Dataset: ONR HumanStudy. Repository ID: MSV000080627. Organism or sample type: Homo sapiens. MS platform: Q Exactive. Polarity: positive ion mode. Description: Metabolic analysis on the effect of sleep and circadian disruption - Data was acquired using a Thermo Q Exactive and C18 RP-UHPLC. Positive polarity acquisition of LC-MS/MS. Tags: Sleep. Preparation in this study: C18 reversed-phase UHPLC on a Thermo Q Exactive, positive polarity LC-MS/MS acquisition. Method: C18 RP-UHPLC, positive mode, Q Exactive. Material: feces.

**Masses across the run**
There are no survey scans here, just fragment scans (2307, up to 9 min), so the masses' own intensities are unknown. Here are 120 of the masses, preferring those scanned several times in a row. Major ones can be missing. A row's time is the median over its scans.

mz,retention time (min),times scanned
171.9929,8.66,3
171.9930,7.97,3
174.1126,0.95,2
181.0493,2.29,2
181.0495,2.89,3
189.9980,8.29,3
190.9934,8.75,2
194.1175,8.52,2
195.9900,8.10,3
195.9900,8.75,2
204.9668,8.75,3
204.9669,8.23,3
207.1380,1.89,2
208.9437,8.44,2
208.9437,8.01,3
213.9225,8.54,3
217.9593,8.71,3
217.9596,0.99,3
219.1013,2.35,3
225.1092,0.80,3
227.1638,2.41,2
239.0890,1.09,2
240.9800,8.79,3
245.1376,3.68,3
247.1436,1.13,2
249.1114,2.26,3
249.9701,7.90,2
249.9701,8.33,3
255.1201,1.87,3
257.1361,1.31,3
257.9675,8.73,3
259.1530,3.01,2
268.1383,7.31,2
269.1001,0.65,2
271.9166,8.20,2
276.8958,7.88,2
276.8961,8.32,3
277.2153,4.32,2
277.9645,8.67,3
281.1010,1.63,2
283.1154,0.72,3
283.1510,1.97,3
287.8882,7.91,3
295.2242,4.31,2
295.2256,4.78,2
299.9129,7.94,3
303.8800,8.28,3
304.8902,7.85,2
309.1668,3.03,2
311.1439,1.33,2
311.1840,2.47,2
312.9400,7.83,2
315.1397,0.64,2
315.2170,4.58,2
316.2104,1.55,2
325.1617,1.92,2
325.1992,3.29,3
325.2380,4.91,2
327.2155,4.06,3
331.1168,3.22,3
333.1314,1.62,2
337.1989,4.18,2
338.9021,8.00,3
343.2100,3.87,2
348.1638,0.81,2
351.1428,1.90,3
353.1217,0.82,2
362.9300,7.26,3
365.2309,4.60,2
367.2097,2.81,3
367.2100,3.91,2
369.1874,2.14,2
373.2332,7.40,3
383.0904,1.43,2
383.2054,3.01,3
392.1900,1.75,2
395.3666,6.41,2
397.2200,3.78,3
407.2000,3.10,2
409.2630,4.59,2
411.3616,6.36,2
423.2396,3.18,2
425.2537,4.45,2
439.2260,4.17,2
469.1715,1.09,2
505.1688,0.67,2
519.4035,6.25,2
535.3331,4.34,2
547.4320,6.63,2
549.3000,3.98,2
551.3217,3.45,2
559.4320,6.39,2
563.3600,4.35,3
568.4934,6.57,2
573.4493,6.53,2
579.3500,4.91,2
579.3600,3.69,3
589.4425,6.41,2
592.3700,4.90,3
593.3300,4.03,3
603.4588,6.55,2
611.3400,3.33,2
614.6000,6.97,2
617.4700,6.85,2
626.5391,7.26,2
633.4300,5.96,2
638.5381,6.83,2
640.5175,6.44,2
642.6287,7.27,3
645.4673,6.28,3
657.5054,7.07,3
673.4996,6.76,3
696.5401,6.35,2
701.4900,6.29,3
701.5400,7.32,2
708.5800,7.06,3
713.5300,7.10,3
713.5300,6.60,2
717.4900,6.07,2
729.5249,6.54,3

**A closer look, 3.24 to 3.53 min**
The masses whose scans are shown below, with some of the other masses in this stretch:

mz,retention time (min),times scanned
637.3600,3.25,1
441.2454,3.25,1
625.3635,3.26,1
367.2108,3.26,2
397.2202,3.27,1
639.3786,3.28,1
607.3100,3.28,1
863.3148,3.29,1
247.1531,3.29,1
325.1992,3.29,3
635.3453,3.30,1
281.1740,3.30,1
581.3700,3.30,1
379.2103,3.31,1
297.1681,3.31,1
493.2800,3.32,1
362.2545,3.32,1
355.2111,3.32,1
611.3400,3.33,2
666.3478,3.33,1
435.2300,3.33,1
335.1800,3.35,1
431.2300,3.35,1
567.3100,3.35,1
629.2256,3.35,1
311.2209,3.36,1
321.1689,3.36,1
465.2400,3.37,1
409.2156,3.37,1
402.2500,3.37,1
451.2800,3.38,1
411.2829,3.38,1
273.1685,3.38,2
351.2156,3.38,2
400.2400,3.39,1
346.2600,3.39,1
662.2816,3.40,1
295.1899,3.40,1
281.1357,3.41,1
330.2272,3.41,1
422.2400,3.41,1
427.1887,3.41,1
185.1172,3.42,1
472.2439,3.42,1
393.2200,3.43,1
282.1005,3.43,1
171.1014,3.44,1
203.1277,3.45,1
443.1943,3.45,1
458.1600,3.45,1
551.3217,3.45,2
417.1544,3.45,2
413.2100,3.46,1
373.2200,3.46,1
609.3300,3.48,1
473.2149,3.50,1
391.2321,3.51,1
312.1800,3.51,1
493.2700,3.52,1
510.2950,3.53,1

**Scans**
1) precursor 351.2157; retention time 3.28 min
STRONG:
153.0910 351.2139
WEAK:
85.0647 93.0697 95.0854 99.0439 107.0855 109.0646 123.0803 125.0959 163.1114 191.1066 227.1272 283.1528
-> Ion C20H31O5+, likely [M+H]+ of C20H30O5; structure open.
Fragment ions:
  m/z 85.0647 C5H9O+
  m/z 93.0697 C7H9+
  m/z 95.0854 C7H11+
  m/z 99.0439 C5H7O2+
  m/z 107.0855 C8H11+
  m/z 109.0646 C7H9O+
  m/z 153.0910 C9H13O2+
  m/z 163.1114 C11H15O+
  m/z 191.1066 C12H15O2+
  m/z 227.1272 C12H19O4+
  m/z 283.1528 C15H23O5+ loss of C5H8
  m/z 351.2139 C20H31O5+ precursor

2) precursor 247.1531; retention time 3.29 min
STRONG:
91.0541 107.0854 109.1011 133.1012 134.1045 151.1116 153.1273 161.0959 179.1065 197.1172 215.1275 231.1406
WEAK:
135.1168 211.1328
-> Ion C12H23O5+, likely [M+H]+ of C12H22O5; structure open.
Fragment ions:
  m/z 91.0541 C7H7+
  m/z 107.0854 C8H11+
  m/z 109.1011 C8H13+
  m/z 133.1012 C10H13+
  m/z 135.1168 C10H15+
  m/z 151.1116 C10H15O+
  m/z 153.1273 C10H17O+ loss of C2H6O4
  m/z 161.0959 C11H13O+
  m/z 179.1065 C11H15O2+
  m/z 197.1172 C11H17O3+
  m/z 211.1328 C12H19O3+ loss of 2 H2O
  m/z 215.1275 C11H19O4+ loss of CH4O
Structure candidates for C12H22O5 [M+H]+, most likely first:
  COC(=O)CC(O)CCCCCCCC(=O)O (in silico): 0.06
  3-hydroxydodecanedioic acid, O=C(O)CCCCCCCCC(O)CC(=O)O: 0.05
  none of these: 0.89

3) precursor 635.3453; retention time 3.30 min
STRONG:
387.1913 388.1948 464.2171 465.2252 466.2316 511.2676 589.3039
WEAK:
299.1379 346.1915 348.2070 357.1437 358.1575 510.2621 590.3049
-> Precursor loses C2H6O to 589.3039. No formula scored well. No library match.

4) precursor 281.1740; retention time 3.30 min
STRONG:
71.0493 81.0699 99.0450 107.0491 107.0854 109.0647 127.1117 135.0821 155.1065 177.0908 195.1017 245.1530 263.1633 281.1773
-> Ion formula C16H25O4+; adduct and structure open.
Fragment ions:
  m/z 71.0493 C4H7O+
  m/z 81.0699 C6H9+
  m/z 99.0450 C5H7O2+
  m/z 107.0491 C7H7O+
  m/z 107.0854 C8H11+
  m/z 109.0647 C7H9O+
  m/z 127.1117 C8H15O+
  m/z 155.1065 C9H15O2+
  m/z 177.0908 C11H13O2+
  m/z 195.1017 C11H15O3+ loss of C5H10O
  m/z 245.1530 C16H21O2+ loss of 2 H2O
  m/z 263.1633 C16H23O3+ loss of H2O
  m/z 281.1773 C16H25O4+ precursor

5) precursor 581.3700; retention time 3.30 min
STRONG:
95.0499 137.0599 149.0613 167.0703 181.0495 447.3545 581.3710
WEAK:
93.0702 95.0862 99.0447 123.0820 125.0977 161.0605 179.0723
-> Low-mass fragments fit 95.0862 C7H11+, 95.0499 C6H7O+, 93.0702 C7H9+. No formula scored well. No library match.

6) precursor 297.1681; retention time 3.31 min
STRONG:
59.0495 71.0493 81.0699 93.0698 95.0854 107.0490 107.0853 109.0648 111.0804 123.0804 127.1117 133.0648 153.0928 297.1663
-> Ranked ion formulas (unconfirmed): C16H25O5+ 0.61. Under C16H25O5+: fragments: 133.0648 C9H9O+, 127.1117 C8H15O+, 111.0804 C7H11O+, 109.0648 C7H9O+, 107.0853 C8H11+, 107.0490 C7H7O+, 95.0854 C7H11+, 93.0698 C7H9+, 81.0699 C6H9+, 71.0493 C4H7O+, 59.0495 C3H7O+. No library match. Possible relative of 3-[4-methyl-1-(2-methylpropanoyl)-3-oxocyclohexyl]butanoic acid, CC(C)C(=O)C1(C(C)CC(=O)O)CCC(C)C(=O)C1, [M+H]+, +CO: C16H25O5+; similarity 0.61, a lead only.

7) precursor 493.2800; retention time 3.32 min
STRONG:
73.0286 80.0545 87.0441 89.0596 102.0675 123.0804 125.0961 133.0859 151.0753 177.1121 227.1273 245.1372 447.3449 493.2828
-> Low-mass fragments fit 89.0596 C4H9O2+, 87.0441 C4H7O2+, 73.0286 C3H5O2+. Ranked ion formulas (unconfirmed): C27H41O8+ 0.25. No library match.

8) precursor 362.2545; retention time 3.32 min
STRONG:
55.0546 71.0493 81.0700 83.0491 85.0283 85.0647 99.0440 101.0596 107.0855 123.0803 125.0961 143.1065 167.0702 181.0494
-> Ion C18H36NO6+, likely [M+NH4]+ of C18H32O6; structure open.
Fragment ions:
  m/z 55.0546 C4H7+
  m/z 71.0493 C4H7O+
  m/z 81.0700 C6H9+
  m/z 83.0491 C5H7O+
  m/z 85.0283 C4H5O2+
  m/z 85.0647 C5H9O+
  m/z 99.0440 C5H7O2+
  m/z 101.0596 C5H9O2+
  m/z 107.0855 C8H11+
  m/z 143.1065 C8H15O2+
  m/z 167.0702 C9H11O3+
  m/z 181.0494 C9H9O4+

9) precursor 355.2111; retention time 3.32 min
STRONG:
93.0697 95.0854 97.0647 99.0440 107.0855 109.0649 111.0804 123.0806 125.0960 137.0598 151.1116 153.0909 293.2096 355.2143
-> Ion C19H31O6+, likely [M+H]+ of C19H30O6; structure open.
Fragment ions:
  m/z 93.0697 C7H9+
  m/z 95.0854 C7H11+
  m/z 97.0647 C6H9O+
  m/z 99.0440 C5H7O2+
  m/z 107.0855 C8H11+
  m/z 109.0649 C7H9O+
  m/z 111.0804 C7H11O+
  m/z 137.0598 C8H9O2+
  m/z 151.1116 C10H15O+
  m/z 153.0909 C9H13O2+
  m/z 293.2096 C18H29O3+ loss of CH2O3
  m/z 355.2143 C19H31O6+ precursor

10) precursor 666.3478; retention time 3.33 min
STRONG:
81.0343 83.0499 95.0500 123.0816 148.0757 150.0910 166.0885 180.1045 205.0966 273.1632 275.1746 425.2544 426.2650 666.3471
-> Low-mass fragments fit 95.0500 C6H7O+, 83.0499 C5H7O+, 81.0343 C5H5O+. No formula scored well. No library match.

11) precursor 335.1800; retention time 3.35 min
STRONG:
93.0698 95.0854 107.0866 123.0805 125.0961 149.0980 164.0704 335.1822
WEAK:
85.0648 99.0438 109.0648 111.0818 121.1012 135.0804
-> Ion C17H28NaO5+, likely [M+Na]+ of C17H28O5; structure open. A better scan would help confirm this.
Fragment ions:
  m/z 85.0648 C5H9O+
  m/z 93.0698 C7H9+
  m/z 95.0854 C7H11+
  m/z 99.0438 C5H7O2+
  m/z 107.0866 C8H11+
  m/z 109.0648 C7H9O+
  m/z 135.0804 C9H11O+
  m/z 335.1822 C17H28NaO5+ precursor

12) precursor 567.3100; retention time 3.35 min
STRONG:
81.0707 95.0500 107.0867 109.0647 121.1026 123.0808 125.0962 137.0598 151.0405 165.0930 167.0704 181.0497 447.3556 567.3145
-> Low-mass fragments fit 107.0867 C8H11+, 95.0500 C6H7O+, 81.0707 C6H9+. No formula scored well. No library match.

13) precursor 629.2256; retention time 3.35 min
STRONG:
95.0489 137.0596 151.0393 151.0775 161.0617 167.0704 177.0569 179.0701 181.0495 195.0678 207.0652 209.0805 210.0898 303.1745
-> Ion C32H37O13+, likely [M+H]+ of C32H36O13; structure open. Likely class: Furanoid lignans.
Fragment ions:
  m/z 95.0489 C6H7O+
  m/z 137.0596 C8H9O2+
  m/z 151.0393 C8H7O3+
  m/z 167.0704 C9H11O3+
  m/z 179.0701 C10H11O3+
  m/z 181.0495 C9H9O4+
  m/z 207.0652 C11H11O4+
  m/z 209.0805 C11H13O4+
  m/z 303.1745 C22H23O+

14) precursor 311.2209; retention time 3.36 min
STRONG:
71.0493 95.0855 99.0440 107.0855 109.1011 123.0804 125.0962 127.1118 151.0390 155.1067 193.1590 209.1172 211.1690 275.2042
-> Ion formula C18H31O4+; adduct and structure open.
Fragment ions:
  m/z 71.0493 C4H7O+
  m/z 95.0855 C7H11+
  m/z 99.0440 C5H7O2+
  m/z 107.0855 C8H11+
  m/z 109.1011 C8H13+
  m/z 127.1118 C8H15O+
  m/z 151.0390 C8H7O3+
  m/z 155.1067 C9H15O2+
  m/z 193.1590 C13H21O+
  m/z 209.1172 C12H17O3+
  m/z 211.1690 C13H23O2+

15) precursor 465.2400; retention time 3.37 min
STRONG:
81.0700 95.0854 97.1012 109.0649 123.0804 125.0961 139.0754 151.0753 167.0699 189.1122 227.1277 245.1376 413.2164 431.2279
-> Low-mass fragments fit 97.1012 C7H13+, 95.0854 C7H11+, 81.0700 C6H9+. No formula scored well. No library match.

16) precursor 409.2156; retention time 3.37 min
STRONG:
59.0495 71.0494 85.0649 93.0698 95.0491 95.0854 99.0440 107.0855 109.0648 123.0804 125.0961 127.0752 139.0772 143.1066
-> Low-mass fragments fit 107.0855 C8H11+, 95.0854 C7H11+, 93.0698 C7H9+, 59.0495 C3H7O+. Ranked ion formulas (unconfirmed): C29H29O2+ 0.27. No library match.

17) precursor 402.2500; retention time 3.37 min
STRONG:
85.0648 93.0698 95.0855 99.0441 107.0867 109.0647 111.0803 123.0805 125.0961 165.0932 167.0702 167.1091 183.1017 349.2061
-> Ion formula C20H36NO7+; adduct and structure open.
Fragment ions:
  m/z 85.0648 C5H9O+
  m/z 93.0698 C7H9+
  m/z 95.0855 C7H11+
  m/z 99.0441 C5H7O2+
  m/z 107.0867 C8H11+
  m/z 109.0647 C7H9O+
  m/z 111.0803 C7H11O+
  m/z 167.0702 C9H11O3+
  m/z 183.1017 C10H15O3+

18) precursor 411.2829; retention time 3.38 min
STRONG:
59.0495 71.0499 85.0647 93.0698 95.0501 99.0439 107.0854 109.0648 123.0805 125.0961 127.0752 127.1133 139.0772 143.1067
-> Low-mass fragments fit 107.0854 C8H11+, 95.0501 C6H7O+, 93.0698 C7H9+, 71.0499 C4H7O+, 59.0495 C3H7O+. Ranked ion formulas (unconfirmed): C22H39N2O5+ 0.11. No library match.

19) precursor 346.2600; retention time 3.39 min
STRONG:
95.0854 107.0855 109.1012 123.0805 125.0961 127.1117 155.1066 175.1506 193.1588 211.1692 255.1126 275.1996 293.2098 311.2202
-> Ion C18H36NO5+, likely [M+NH4]+ of C18H32O5; structure open.
Fragment ions:
  m/z 95.0854 C7H11+
  m/z 107.0855 C8H11+
  m/z 109.1012 C8H13+
  m/z 127.1117 C8H15O+
  m/z 155.1066 C9H15O2+
  m/z 211.1692 C13H23O2+
  m/z 275.1996 C18H27O2+
  m/z 293.2098 C18H29O3+ loss of 2 H2O + NH3
  m/z 311.2202 C18H31O4+ loss of H2O + NH3

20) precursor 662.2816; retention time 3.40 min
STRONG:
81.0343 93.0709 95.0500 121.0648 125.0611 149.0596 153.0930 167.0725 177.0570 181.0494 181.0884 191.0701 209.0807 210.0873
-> Ion formula C33H44NO13+; adduct and structure open.
Fragment ions:
  m/z 81.0343 C5H5O+
  m/z 93.0709 C7H9+
  m/z 95.0500 C6H7O+
  m/z 121.0648 C8H9O+
  m/z 149.0596 C9H9O2+
  m/z 181.0494 C9H9O4+
  m/z 191.0701 C11H11O3+
  m/z 209.0807 C11H13O4+

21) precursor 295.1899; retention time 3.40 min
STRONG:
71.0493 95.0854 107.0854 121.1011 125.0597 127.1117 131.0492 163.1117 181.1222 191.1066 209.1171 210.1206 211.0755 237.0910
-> Ion C17H27O4+, likely [M+H]+ of C17H26O4; structure open.
Fragment ions:
  m/z 71.0493 C4H7O+
  m/z 95.0854 C7H11+
  m/z 107.0854 C8H11+
  m/z 125.0597 C7H9O2+
  m/z 127.1117 C8H15O+
  m/z 131.0492 C9H7O+
  m/z 163.1117 C11H15O+
  m/z 181.1222 C11H17O2+
  m/z 191.1066 C12H15O2+
  m/z 209.1171 C12H17O3+ loss of C5H10O

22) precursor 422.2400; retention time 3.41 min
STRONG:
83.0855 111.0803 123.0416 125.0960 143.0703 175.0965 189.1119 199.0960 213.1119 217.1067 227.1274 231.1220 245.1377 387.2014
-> Ion formula C19H36NO9+; adduct and structure open. Likely class: Glycerolipids.
Fragment ions:
  m/z 83.0855 C6H11+
  m/z 111.0803 C7H11O+
  m/z 143.0703 C7H11O3+
  m/z 175.0965 C8H15O4+
  m/z 189.1119 C9H17O4+
  m/z 199.0960 C10H15O4+
  m/z 213.1119 C11H17O4+
  m/z 217.1067 C10H17O5+
  m/z 227.1274 C12H19O4+
  m/z 231.1220 C11H19O5+
  m/z 245.1377 C12H21O5+
  m/z 387.2014 C19H31O8+ loss of H2O + NH3

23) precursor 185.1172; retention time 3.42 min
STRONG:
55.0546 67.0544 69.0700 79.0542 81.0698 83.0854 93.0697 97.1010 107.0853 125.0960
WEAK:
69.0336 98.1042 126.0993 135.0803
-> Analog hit: Azelaic acid | O=C(O)CCCCCCCC(=O)O | [M+H-H2O]+ | delta +14.0157 | +CH2. Ion formula C10H17O3+. Suggests one more CH2 (methylated form or homolog). The scaffold is a hypothesis.
Fragment ions:
  m/z 55.0546 C4H7+
  m/z 67.0544 C5H7+
  m/z 69.0336 C4H5O+
  m/z 69.0700 C5H9+
  m/z 79.0542 C6H7+
  m/z 81.0698 C6H9+
  m/z 83.0854 C6H11+
  m/z 93.0697 C7H9+ loss of C3H8O3
  m/z 97.1010 C7H13+ loss of C3H4O3
  m/z 107.0853 C8H11+ loss of C2H6O3
  m/z 135.0803 C9H11O+

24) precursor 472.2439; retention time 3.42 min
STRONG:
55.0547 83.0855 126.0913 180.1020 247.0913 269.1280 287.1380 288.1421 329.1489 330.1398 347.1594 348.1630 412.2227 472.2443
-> Tentative composition C25H34N3O6+.
Fragment ions:
  m/z 55.0547 C4H7+
  m/z 83.0855 C6H11+
  m/z 126.0913 C7H12NO+
  m/z 180.1020 C10H14NO2+
  m/z 247.0913 C9H15N2O6+
  m/z 269.1280 C16H17N2O2+
  m/z 287.1380 C16H19N2O3+
  m/z 329.1489 C18H21N2O4+
  m/z 347.1594 C18H23N2O5+
  m/z 412.2227 C23H30N3O4+ loss of C2H4O2
  m/z 472.2443 C25H34N3O6+ precursor

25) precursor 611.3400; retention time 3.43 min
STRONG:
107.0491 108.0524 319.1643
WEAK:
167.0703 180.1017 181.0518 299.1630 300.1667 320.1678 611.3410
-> Tentative composition C33H47N4O7+. A better scan would help confirm this.
Fragment ions:
  m/z 107.0491 C7H7O+
  m/z 167.0703 C9H11O3+
  m/z 180.1017 C10H14NO2+
  m/z 299.1630 C19H23O3+
  m/z 319.1643 C17H23N2O4+
  m/z 611.3410 C33H47N4O7+ precursor

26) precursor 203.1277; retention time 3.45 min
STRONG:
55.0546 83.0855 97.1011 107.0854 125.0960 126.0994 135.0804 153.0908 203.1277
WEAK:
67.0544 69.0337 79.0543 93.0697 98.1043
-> [M+H]+ of C10H18O4; best candidate, uncertain: COC(=O)CCCCCCCC(=O)O.
Fragment ions:
  m/z 55.0546 C4H7+
  m/z 67.0544 C5H7+
  m/z 69.0337 C4H5O+
  m/z 79.0543 C6H7+
  m/z 83.0855 C6H11+
  m/z 93.0697 C7H9+
  m/z 97.1011 C7H13+
  m/z 107.0854 C8H11+
  m/z 135.0804 C9H11O+
  m/z 153.0908 C9H13O2+
  m/z 203.1277 C10H19O4+ precursor
Structure candidates for C10H18O4 [M+H]+, most likely first:
  COC(=O)CCCCCCCC(=O)O: 0.66
  Sebacic acid, O=C(O)CCCCCCCCC(=O)O: 0.09
  none of these: 0.25

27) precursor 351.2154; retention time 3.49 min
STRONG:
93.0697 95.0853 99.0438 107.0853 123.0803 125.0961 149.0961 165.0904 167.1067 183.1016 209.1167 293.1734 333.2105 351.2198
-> Appears at about the same time as scan 19, and the two masses fit one molecule, C18H32O5, as [M+NH4]+ there and [M+Na]+ here. Without that clue: Low-mass fragments fit 107.0853 C8H11+, 95.0853 C7H11+, 93.0697 C7H9+. Ranked ion formulas (unconfirmed): C20H31O5+ 0.47. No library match.

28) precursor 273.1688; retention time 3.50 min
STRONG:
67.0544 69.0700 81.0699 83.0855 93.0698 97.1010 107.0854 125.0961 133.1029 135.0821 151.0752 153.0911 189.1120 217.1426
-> Ion C14H25O5+, likely [M+H]+ of C14H24O5; structure open.
Fragment ions:
  m/z 67.0544 C5H7+
  m/z 69.0700 C5H9+
  m/z 81.0699 C6H9+
  m/z 83.0855 C6H11+
  m/z 93.0698 C7H9+
  m/z 97.1010 C7H13+
  m/z 107.0854 C8H11+
  m/z 153.0911 C9H13O2+
  m/z 189.1120 C9H17O4+ loss of C5H8O
  m/z 217.1426 C11H21O4+ loss of C3H4O

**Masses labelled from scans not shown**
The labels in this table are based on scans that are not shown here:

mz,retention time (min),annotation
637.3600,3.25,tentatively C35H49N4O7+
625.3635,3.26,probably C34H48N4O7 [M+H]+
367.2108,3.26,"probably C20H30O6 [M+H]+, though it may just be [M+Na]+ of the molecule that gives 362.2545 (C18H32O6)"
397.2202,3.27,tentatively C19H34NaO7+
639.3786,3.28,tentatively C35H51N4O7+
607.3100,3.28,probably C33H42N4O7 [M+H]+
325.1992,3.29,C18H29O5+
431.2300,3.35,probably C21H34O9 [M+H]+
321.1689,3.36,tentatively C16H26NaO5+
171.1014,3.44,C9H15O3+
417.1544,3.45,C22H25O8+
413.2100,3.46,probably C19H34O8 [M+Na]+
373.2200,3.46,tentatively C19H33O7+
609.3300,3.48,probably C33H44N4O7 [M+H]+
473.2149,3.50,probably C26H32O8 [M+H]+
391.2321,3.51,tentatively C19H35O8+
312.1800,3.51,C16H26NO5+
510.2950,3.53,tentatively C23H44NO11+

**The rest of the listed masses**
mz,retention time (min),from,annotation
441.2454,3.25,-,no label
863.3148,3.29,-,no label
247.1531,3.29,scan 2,probably C12H22O5 [M+H]+
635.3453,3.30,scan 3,no label
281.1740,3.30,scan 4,C16H25O4+
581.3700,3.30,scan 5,no label
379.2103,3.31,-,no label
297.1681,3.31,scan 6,no label
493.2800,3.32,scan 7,no label
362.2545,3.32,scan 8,probably C18H32O6 [M+NH4]+
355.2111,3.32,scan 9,probably C19H30O6 [M+H]+
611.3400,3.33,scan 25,tentatively C33H47N4O7+
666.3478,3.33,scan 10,no label
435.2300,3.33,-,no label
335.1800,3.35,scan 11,probably C17H28O5 [M+Na]+
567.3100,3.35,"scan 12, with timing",probably [2M+Na]+ of the molecule that gives 273.1685 (C14H24O5)
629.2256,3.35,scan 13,probably C32H36O13 [M+H]+
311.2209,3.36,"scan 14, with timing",probably [M+H-H2O]+ of the molecule that gives 346.2600 (C18H32O5)
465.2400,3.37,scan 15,no label
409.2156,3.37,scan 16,no label
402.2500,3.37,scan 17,C20H36NO7+
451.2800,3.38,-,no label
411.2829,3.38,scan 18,no label
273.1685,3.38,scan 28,probably C14H24O5 [M+H]+
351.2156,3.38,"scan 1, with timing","probably C20H30O5 [M+H]+, though it may just be [M+Na]+ of the molecule that gives 346.2600 (C18H32O5)"
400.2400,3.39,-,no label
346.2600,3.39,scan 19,probably C18H32O5 [M+NH4]+
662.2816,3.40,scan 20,C33H44NO13+
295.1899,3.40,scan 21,probably C17H26O4 [M+H]+
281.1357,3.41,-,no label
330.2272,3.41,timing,probably [M+NH4]+ of the molecule that gives 335.1800 (C17H28O5)
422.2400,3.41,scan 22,C19H36NO9+
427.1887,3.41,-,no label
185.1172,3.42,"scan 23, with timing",probably [M+H-H2O]+ of the molecule that gives 203.1277 (tentatively COC(=O)CCCCCCCC(=O)O)
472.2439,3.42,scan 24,tentatively C25H34N3O6+
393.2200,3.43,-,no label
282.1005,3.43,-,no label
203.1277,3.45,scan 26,"tentatively COC(=O)CCCCCCCC(=O)O, C10H18O4 [M+H]+"
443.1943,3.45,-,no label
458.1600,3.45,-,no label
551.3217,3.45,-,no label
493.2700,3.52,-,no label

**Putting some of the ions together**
- At 3.35 min, 2 masses probably come from one molecule, C17H28O5: 335.1800 [M+Na]+ and 330.2272 [M+NH4]+.
- At 3.38 min, 2 masses probably come from one molecule, C14H24O5: 273.1685 [M+H]+ and 567.3100 [2M+Na]+.
- At 3.39 min, 2 masses probably come from one molecule, C18H32O5: 346.2600 [M+NH4]+ and 311.2209 [M+H-H2O]+.
- At 3.45 min, 2 masses probably come from one molecule, tentatively COC(=O)CCCCCCCC(=O)O (C10H18O4): 203.1277 [M+H]+ and 185.1172 [M+H-H2O]+.